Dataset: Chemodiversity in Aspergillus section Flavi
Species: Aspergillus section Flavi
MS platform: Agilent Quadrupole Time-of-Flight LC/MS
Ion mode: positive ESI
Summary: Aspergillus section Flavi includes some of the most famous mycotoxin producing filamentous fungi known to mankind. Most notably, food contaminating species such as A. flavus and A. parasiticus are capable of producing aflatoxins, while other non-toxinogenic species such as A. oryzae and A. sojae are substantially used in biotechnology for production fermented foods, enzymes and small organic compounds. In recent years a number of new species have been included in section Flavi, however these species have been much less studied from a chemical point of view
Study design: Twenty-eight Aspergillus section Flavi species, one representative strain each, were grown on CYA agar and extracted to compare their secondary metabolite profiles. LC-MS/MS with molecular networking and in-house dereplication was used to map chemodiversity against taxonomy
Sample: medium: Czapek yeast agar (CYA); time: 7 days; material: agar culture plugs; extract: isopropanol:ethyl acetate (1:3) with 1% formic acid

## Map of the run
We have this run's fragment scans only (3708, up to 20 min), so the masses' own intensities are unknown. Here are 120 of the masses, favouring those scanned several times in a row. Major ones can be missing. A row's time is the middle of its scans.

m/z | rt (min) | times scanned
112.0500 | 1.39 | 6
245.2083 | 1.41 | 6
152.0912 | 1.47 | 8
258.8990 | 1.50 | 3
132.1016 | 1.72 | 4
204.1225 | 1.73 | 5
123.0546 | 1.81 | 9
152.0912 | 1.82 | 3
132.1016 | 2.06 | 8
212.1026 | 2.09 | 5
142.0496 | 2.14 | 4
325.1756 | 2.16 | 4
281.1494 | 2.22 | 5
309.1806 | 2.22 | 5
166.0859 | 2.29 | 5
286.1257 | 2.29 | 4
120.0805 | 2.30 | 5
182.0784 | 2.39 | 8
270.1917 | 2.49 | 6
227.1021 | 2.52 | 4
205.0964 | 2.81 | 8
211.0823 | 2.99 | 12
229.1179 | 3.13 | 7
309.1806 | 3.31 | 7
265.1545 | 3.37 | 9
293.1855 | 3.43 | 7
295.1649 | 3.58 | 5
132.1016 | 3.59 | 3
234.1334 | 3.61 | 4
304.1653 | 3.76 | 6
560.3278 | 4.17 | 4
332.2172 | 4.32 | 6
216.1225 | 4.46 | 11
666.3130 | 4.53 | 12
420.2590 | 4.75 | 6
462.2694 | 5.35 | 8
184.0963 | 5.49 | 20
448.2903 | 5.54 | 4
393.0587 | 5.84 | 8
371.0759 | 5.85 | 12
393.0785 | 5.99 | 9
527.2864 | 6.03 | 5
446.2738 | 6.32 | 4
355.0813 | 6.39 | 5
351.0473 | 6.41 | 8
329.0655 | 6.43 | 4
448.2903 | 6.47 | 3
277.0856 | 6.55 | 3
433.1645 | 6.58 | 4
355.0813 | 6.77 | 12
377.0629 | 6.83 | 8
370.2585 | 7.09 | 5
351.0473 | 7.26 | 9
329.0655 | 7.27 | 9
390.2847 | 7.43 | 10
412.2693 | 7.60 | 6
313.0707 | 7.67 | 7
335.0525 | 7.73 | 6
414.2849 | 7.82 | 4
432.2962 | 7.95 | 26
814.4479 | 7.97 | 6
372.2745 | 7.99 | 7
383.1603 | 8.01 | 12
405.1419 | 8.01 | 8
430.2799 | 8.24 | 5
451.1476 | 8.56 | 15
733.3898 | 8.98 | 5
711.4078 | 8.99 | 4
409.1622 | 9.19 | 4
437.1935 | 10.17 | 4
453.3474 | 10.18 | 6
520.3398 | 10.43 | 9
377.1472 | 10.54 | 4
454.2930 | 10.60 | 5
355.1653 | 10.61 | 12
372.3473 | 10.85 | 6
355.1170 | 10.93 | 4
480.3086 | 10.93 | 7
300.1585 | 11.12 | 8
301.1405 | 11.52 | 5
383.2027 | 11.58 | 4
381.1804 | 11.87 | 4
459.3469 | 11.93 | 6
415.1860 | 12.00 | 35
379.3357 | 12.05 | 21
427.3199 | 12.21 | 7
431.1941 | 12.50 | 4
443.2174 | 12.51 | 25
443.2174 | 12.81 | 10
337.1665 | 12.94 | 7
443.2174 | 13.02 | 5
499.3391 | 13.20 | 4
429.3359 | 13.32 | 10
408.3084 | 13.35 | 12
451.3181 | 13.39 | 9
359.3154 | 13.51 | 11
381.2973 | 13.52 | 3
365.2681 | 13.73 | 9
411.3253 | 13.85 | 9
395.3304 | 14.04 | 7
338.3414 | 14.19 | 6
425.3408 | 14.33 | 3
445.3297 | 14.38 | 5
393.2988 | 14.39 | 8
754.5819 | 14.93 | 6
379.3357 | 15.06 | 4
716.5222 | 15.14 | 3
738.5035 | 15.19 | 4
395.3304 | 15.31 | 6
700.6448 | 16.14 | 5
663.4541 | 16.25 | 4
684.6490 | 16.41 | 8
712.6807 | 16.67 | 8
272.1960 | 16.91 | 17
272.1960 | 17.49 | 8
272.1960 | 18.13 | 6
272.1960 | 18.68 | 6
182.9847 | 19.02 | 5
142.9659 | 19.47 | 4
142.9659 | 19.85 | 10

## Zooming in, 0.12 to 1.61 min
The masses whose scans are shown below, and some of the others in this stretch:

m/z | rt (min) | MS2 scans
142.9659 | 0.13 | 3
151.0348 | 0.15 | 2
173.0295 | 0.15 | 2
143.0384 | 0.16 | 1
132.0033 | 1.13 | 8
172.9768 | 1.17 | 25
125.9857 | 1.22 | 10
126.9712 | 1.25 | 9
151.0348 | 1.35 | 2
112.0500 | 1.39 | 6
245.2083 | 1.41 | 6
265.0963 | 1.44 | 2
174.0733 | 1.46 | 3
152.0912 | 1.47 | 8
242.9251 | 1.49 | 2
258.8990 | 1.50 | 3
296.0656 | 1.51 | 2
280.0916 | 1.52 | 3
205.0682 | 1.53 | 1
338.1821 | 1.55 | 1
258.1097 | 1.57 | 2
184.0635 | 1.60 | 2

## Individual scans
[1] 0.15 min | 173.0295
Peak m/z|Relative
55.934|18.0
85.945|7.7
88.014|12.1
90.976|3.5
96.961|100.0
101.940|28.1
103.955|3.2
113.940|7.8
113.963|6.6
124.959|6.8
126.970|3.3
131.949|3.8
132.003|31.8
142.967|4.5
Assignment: Likely inorganic or metal-containing ion.

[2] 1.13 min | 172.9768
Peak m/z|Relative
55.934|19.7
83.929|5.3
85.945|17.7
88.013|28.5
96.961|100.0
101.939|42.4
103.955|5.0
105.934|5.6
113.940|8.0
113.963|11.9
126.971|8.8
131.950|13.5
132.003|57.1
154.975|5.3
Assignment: Likely inorganic or metal-containing ion.

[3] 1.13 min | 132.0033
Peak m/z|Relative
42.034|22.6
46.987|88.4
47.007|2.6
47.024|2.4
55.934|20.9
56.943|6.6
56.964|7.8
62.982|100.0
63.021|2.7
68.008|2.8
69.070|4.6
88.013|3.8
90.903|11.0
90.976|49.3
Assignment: Likely inorganic or metal-containing ion.

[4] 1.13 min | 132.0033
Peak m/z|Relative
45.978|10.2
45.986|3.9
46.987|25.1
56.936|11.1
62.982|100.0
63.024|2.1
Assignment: Likely inorganic or metal-containing ion.

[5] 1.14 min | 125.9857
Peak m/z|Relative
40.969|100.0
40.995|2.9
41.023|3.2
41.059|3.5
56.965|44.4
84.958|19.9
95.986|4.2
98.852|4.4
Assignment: Likely inorganic or metal-containing ion.

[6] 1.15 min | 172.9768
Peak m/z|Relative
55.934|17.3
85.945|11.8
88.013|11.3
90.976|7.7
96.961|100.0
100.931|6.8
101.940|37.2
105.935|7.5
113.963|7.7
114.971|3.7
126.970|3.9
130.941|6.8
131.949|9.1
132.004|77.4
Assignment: Likely inorganic or metal-containing ion.

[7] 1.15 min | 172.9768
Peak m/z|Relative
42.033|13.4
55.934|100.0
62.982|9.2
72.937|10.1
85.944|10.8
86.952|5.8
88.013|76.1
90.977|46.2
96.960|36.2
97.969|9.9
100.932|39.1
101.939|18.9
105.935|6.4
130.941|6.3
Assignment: Likely inorganic or metal-containing ion.

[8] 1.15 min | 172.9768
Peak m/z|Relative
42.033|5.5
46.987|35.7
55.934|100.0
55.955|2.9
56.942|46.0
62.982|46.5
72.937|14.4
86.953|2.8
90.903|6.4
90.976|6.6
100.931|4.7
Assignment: Likely inorganic or metal-containing ion.

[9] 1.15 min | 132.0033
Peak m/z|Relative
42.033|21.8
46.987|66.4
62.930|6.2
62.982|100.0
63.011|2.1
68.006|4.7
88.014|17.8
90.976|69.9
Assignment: Likely inorganic or metal-containing ion.

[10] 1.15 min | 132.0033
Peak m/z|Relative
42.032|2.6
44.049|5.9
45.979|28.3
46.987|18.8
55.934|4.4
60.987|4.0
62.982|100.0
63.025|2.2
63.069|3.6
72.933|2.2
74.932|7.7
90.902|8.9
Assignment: Likely inorganic or metal-containing ion.

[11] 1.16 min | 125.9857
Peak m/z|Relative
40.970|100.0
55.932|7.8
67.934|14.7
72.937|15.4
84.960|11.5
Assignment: Likely inorganic or metal-containing ion.

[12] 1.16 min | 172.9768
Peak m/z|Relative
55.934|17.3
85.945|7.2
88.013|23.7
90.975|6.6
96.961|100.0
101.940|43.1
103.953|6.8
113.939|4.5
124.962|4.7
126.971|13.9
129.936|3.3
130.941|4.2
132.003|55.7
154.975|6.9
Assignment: Likely inorganic or metal-containing ion.

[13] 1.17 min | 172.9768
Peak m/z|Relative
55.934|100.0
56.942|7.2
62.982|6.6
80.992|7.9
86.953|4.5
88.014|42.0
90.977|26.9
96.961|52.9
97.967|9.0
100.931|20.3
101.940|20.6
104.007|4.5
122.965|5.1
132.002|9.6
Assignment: Likely inorganic or metal-containing ion.

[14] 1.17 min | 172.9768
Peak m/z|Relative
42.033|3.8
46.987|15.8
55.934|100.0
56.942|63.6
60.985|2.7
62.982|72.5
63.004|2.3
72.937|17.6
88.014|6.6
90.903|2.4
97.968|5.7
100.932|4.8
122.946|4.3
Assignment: Likely inorganic or metal-containing ion.

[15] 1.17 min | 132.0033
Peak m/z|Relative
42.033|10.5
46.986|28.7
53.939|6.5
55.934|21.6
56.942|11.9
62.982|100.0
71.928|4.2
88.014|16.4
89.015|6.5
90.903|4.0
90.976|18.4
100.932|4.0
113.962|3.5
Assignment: Likely inorganic or metal-containing ion.

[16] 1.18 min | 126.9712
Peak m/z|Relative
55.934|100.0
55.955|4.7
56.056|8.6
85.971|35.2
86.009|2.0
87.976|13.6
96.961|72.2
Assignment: Tentative composition C3H5Cl2O+. Some main peaks are unassigned, so the spectrum may be mixed.

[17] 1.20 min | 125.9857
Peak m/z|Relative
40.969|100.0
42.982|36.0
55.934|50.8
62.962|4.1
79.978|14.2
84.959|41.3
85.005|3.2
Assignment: Likely inorganic or metal-containing ion. This scan alone may not settle the call.

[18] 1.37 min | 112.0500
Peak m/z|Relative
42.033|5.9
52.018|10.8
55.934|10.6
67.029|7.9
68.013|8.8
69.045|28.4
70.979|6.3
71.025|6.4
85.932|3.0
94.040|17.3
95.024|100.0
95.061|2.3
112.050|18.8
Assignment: C4H5N3O, seen as [M+H]+. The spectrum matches Cytosine, Nc1ccnc(=O)[nH]1 (MSI level 2). Belongs to Organoheterocyclic compounds > Diazines.
Peak assignments: 42.033 C2H4N+ | 52.018 C3H2N+ | 67.029 C3H3N2+ | 68.013 C3H2NO+ | 69.045 C3H5N2+ | 71.025 C2H3N2O+ | 94.040 C4H4N3+ | 95.024 C4H3N2O+ | 112.050 C4H6N3O+ precursor

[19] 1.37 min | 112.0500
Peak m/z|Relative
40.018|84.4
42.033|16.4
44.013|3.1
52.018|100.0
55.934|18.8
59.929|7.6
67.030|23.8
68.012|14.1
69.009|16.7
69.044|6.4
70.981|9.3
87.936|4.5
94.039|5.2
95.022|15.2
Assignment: [M+H]+ of Cytosine (C4H5N3O); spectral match. c1cnc(=O)[nH]c1N. Belongs to Diazines.
Peak assignments: 40.018 C2H2N+ | 42.033 C2H4N+ | 44.013 CH2NO+ | 52.018 C3H2N+ | 68.012 C3H2NO+ | 69.044 C3H5N2+ | 94.039 C4H4N3+

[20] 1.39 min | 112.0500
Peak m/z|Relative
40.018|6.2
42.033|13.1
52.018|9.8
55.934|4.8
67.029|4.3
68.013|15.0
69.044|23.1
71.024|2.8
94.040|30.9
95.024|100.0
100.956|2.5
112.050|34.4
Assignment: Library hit: Cytosine; C4H5N3O; [M+H]+; [nH]1c(N)ccnc1=O. (Organoheterocyclic compounds > Diazines).
Peak assignments: 40.018 C2H2N+ | 42.033 C2H4N+ | 52.018 C3H2N+ | 67.029 C3H3N2+ | 68.013 C3H2NO+ | 69.044 C3H5N2+ | 71.024 C2H3N2O+ | 94.040 C4H4N3+ | 95.024 C4H3N2O+ | 112.050 C4H6N3O+ precursor

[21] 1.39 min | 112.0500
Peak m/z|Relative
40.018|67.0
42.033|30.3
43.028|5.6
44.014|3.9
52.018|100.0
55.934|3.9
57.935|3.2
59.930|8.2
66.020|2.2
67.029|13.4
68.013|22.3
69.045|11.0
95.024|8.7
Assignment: Level 2: Cytosine | C4H5N3O | [M+H]+ | Nc1ccnc(=O)[nH]1 A positional isomer or stereoisomer could give the same spectrum. Class: Diazines.
Peak assignments: 40.018 C2H2N+ | 42.033 C2H4N+ | 44.014 CH2NO+ | 52.018 C3H2N+ | 67.029 C3H3N2+ | 68.013 C3H2NO+ | 69.045 C3H5N2+ | 95.024 C4H3N2O+

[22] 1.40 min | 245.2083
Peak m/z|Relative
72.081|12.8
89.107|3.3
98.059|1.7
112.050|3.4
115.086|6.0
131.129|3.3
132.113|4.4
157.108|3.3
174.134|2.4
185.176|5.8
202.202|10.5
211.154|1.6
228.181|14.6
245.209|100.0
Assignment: Ion C10H25N6O+, likely [M+H]+ of C10H24N6O; structure open. Likely class: Carboximidic acids and derivatives.
Ranked candidates for C10H24N6O [M+H]+: N=C(NCCCCN)NCCCCNC(N)=O (in silico) (13%) | something else (87%)
Peak assignments: 72.081 C4H10N+ | 89.107 C4H13N2+ | 98.059 C5H8NO+ | 112.050 C4H6N3O+ | 115.086 C5H11N2O+ | 131.129 C5H15N4+ | 132.113 C5H14N3O+ | 157.108 C6H13N4O+ | 174.134 C6H16N5O+ | 185.176 C9H21N4+ | 202.202 C9H24N5+ | 228.181 C10H22N5O+ | 245.209 C10H25N6O+ precursor

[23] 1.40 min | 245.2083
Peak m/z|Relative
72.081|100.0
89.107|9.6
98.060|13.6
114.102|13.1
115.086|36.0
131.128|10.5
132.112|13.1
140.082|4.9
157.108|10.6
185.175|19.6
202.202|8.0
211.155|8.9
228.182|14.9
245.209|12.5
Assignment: Ion C10H25N6O+, likely [M+H]+ of C10H24N6O; structure open. Likely class: Carboxylic acids and derivatives.
Peak assignments: 72.081 C4H10N+ | 89.107 C4H13N2+ | 98.060 C5H8NO+ | 114.102 C5H12N3+ | 115.086 C5H11N2O+ | 131.128 C5H15N4+ | 132.112 C5H14N3O+ | 157.108 C6H13N4O+ | 185.175 C9H21N4+ | 202.202 C9H24N5+ | 228.182 C10H22N5O+ | 245.209 C10H25N6O+ precursor

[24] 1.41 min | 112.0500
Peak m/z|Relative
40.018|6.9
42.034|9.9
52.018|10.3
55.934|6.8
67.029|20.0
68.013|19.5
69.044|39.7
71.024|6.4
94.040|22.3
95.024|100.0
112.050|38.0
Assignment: Putatively Cytosine (C4H5N3O, [M+H]+): n1ccc(N)[nH]c1=O A positional isomer or stereoisomer could give the same spectrum. Class: Organoheterocyclic compounds > Diazines.
Peak assignments: 40.018 C2H2N+ | 42.034 C2H4N+ | 52.018 C3H2N+ | 67.029 C3H3N2+ | 68.013 C3H2NO+ | 69.044 C3H5N2+ | 71.024 C2H3N2O+ | 94.040 C4H4N3+ | 95.024 C4H3N2O+ | 112.050 C4H6N3O+ precursor

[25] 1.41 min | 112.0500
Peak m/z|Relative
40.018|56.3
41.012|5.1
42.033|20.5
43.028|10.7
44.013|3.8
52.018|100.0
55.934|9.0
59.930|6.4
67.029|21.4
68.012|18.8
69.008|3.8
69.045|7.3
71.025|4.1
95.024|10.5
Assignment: [M+H]+ of Cytosine (C4H5N3O); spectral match. [nH]1c(N)ccnc1=O. (Organoheterocyclic compounds / Diazines).
Peak assignments: 40.018 C2H2N+ | 42.033 C2H4N+ | 44.013 CH2NO+ | 52.018 C3H2N+ | 67.029 C3H3N2+ | 68.012 C3H2NO+ | 69.008 C2HN2O+ | 69.045 C3H5N2+ | 95.024 C4H3N2O+

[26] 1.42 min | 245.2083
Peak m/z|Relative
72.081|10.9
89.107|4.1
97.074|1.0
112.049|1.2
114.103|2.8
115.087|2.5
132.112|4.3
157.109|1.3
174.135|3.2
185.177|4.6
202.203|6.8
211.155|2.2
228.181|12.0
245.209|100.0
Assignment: Ion C10H25N6O+, likely [M+H]+ of C10H24N6O; structure open. Likely class: Carboximidic acids and derivatives.
Ranked candidates for C10H24N6O [M+H]+: N=C(NCCCCN)NCCCCNC(N)=O (in silico) (13%) | something else (87%)
Peak assignments: 72.081 C4H10N+ | 89.107 C4H13N2+ | 114.103 C5H12N3+ | 115.087 C5H11N2O+ | 157.109 C6H13N4O+ | 174.135 C6H16N5O+ | 185.177 C9H21N4+ | 202.203 C9H24N5+ | 228.181 C10H22N5O+ | 245.209 C10H25N6O+ precursor

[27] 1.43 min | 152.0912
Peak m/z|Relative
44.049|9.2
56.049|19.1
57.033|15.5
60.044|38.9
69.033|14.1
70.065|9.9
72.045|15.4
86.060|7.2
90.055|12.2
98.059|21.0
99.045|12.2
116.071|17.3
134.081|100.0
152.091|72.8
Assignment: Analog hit: Kanosamine | NC(C(O)C=O)C(O)C(O)CO | [M+H]+ | delta -27.9949 | -CO. So [M+H]+ of C5H13NO4. The link is tentative.
Peak assignments: 44.049 C2H6N+ | 56.049 C3H6N+ | 57.033 C3H5O+ | 60.044 C2H6NO+ | 69.033 C4H5O+ | 70.065 C4H8N+ | 72.045 C3H6NO+ | 86.060 C4H8NO+ | 90.055 C3H8NO2+ | 98.059 C5H8NO+ | 99.045 C5H7O2+ | 116.071 C5H10NO2+ | 134.081 C5H12NO3+ | 152.091 C5H14NO4+ precursor

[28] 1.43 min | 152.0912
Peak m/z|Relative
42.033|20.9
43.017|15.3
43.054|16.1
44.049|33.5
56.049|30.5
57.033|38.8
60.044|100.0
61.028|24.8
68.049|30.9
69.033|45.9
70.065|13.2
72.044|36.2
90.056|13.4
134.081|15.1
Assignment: Level 3: related to the [M+H]+ ion of Glucosamine, NC1C(O)OC(CO)C(O)C1O, with -CO (-27.9949 Da). So [M+H]+ of C5H13NO4. The formula is firmer than the structure.
Peak assignments: 42.033 C2H4N+ | 44.049 C2H6N+ | 56.049 C3H6N+ | 57.033 C3H5O+ | 60.044 C2H6NO+ | 61.028 C2H5O2+ | 68.049 C4H6N+ | 69.033 C4H5O+ | 70.065 C4H8N+ | 72.044 C3H6NO+ | 134.081 C5H12NO3+

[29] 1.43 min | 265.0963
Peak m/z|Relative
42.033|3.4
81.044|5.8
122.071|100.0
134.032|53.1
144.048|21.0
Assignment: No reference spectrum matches. Tentative formulas, best first: C8H17N4O4S+, score 0.39. Small ions: 81.044 C4H5N2+.

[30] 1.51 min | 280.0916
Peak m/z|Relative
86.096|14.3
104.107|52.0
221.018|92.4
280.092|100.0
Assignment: Best structure, with high confidence: Glycero-3-phosphocholine, C[N+](C)(C)CCOP(=O)([O-])OCC(O)CO (C8H20NO6P, [M+Na]+). Likely class: Glycerophospholipids.
Ranked candidates for C8H20NO6P [M+Na]+: Glycero-3-phosphocholine, C[N+](C)(C)CCOP(=O)([O-])OCC(O)CO (98%) | something else (2%)
Peak assignments: 86.096 C5H12N+ | 104.107 C5H14NO+ choline | 221.018 C5H11NaO6P+ from *CCOP(=O)([O-])OCC(O)CO | 280.092 C8H20NNaO6P+ precursor

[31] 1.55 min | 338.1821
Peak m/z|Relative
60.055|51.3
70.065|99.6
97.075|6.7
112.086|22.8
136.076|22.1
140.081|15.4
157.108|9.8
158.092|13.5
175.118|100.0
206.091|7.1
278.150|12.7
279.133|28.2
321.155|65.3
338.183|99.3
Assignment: Tentatively Arginyltyrosine, N=C(N)NCCCC(N)C(=O)NC(Cc1ccc(O)cc1)C(=O)O or a related isomer (C15H23N5O4, [M+H]+). Likely class: Carboxylic acids and derivatives.
Ranked candidates for C15H23N5O4 [M+H]+: Arginyltyrosine, N=C(N)NCCCC(N)C(=O)NC(Cc1ccc(O)cc1)C(=O)O (13%) | Kyotorphin, N=C(N)NCCCC(NC(=O)C(N)Cc1ccc(O)cc1)C(=O)O (10%) | something else (77%)
Peak assignments: 70.065 C4H8N+ | 112.086 C5H10N3+ | 136.076 C8H10NO+ | 140.081 C6H10N3O+ | 157.108 C6H13N4O+ | 158.092 C6H12N3O2+ | 175.118 C6H15N4O2+ | 206.091 C10H12N3O2+ | 278.150 C14H20N3O3+ | 279.133 C14H19N2O4+ | 321.155 C15H21N4O4+ | 338.183 C15H24N5O4+ precursor

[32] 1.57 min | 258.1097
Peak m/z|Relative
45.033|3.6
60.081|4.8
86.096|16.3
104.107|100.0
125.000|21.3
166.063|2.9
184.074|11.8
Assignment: Elutes with scan 30, and the two masses fit one molecule, C8H20NO6P, as [M+Na]+ there and [M+H]+ here. Neutral formula C8H20NO6P ([M+H]+); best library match Glycero-3-phosphocholine, SMILES C[N+](C)(C)CCOP(=O)([O-])OCC(O)CO. Class: Lipids and lipid-like molecules > Glycerophospholipids.
Peak assignments: 45.033 C2H5O+ | 60.081 C3H10N+ | 86.096 C5H12N+ | 104.107 C5H14NO+ | 125.000 C2H6O4P+ | 166.063 C5H13NO3P+ | 184.074 C5H15NO4P+

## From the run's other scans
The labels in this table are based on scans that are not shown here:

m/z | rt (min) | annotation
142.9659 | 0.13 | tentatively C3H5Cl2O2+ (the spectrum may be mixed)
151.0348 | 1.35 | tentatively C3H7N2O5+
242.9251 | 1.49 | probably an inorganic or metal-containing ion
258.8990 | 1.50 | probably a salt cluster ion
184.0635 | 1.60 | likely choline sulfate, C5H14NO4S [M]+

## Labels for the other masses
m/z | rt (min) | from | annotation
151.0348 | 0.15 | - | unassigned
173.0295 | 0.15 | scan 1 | probably an inorganic or metal-containing ion
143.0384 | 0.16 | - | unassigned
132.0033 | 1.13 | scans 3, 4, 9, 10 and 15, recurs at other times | probably an inorganic or metal-containing ion (perhaps background, or a peak's tail)
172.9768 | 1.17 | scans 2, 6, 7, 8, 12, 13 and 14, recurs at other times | probably an inorganic or metal-containing ion (perhaps background, or a peak's tail)
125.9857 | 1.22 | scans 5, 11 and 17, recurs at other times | probably an inorganic or metal-containing ion (perhaps background, or a peak's tail)
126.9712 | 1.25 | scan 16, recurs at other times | tentatively C3H5Cl2O+ (the spectrum may be mixed) (perhaps background, or a peak's tail)
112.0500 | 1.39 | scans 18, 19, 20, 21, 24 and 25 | putatively Cytosine, C4H5N3O [M+H]+
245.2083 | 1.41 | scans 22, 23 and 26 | probably C10H24N6O [M+H]+
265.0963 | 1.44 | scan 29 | unassigned
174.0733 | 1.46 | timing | probably [M+Na]+ of the molecule that gives 152.0912 (C5H13NO4)
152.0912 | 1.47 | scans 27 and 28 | probably C5H13NO4 [M+H]+
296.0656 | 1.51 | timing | probably [M+K]+ of the molecule that gives 258.1097 (putatively Glycero-3-phosphocholine)
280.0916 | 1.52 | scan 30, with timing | probably [M+Na]+ of the molecule that gives 258.1097 (putatively Glycero-3-phosphocholine)
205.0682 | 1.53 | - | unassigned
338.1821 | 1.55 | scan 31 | tentatively Arginyltyrosine or an isomer, C15H23N5O4 [M+H]+
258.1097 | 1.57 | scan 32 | putatively Glycero-3-phosphocholine, C8H20NO6P [M+H]+

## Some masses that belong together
- At 1.47 min, 2 masses probably come from one molecule, C5H13NO4: 152.0912 [M+H]+ and 174.0733 [M+Na]+.
- At 1.57 min, 3 masses probably come from one molecule, putatively Glycero-3-phosphocholine (C8H20NO6P): 258.1097 [M+H]+, 280.0916 [M+Na]+ and 296.0656 [M+K]+.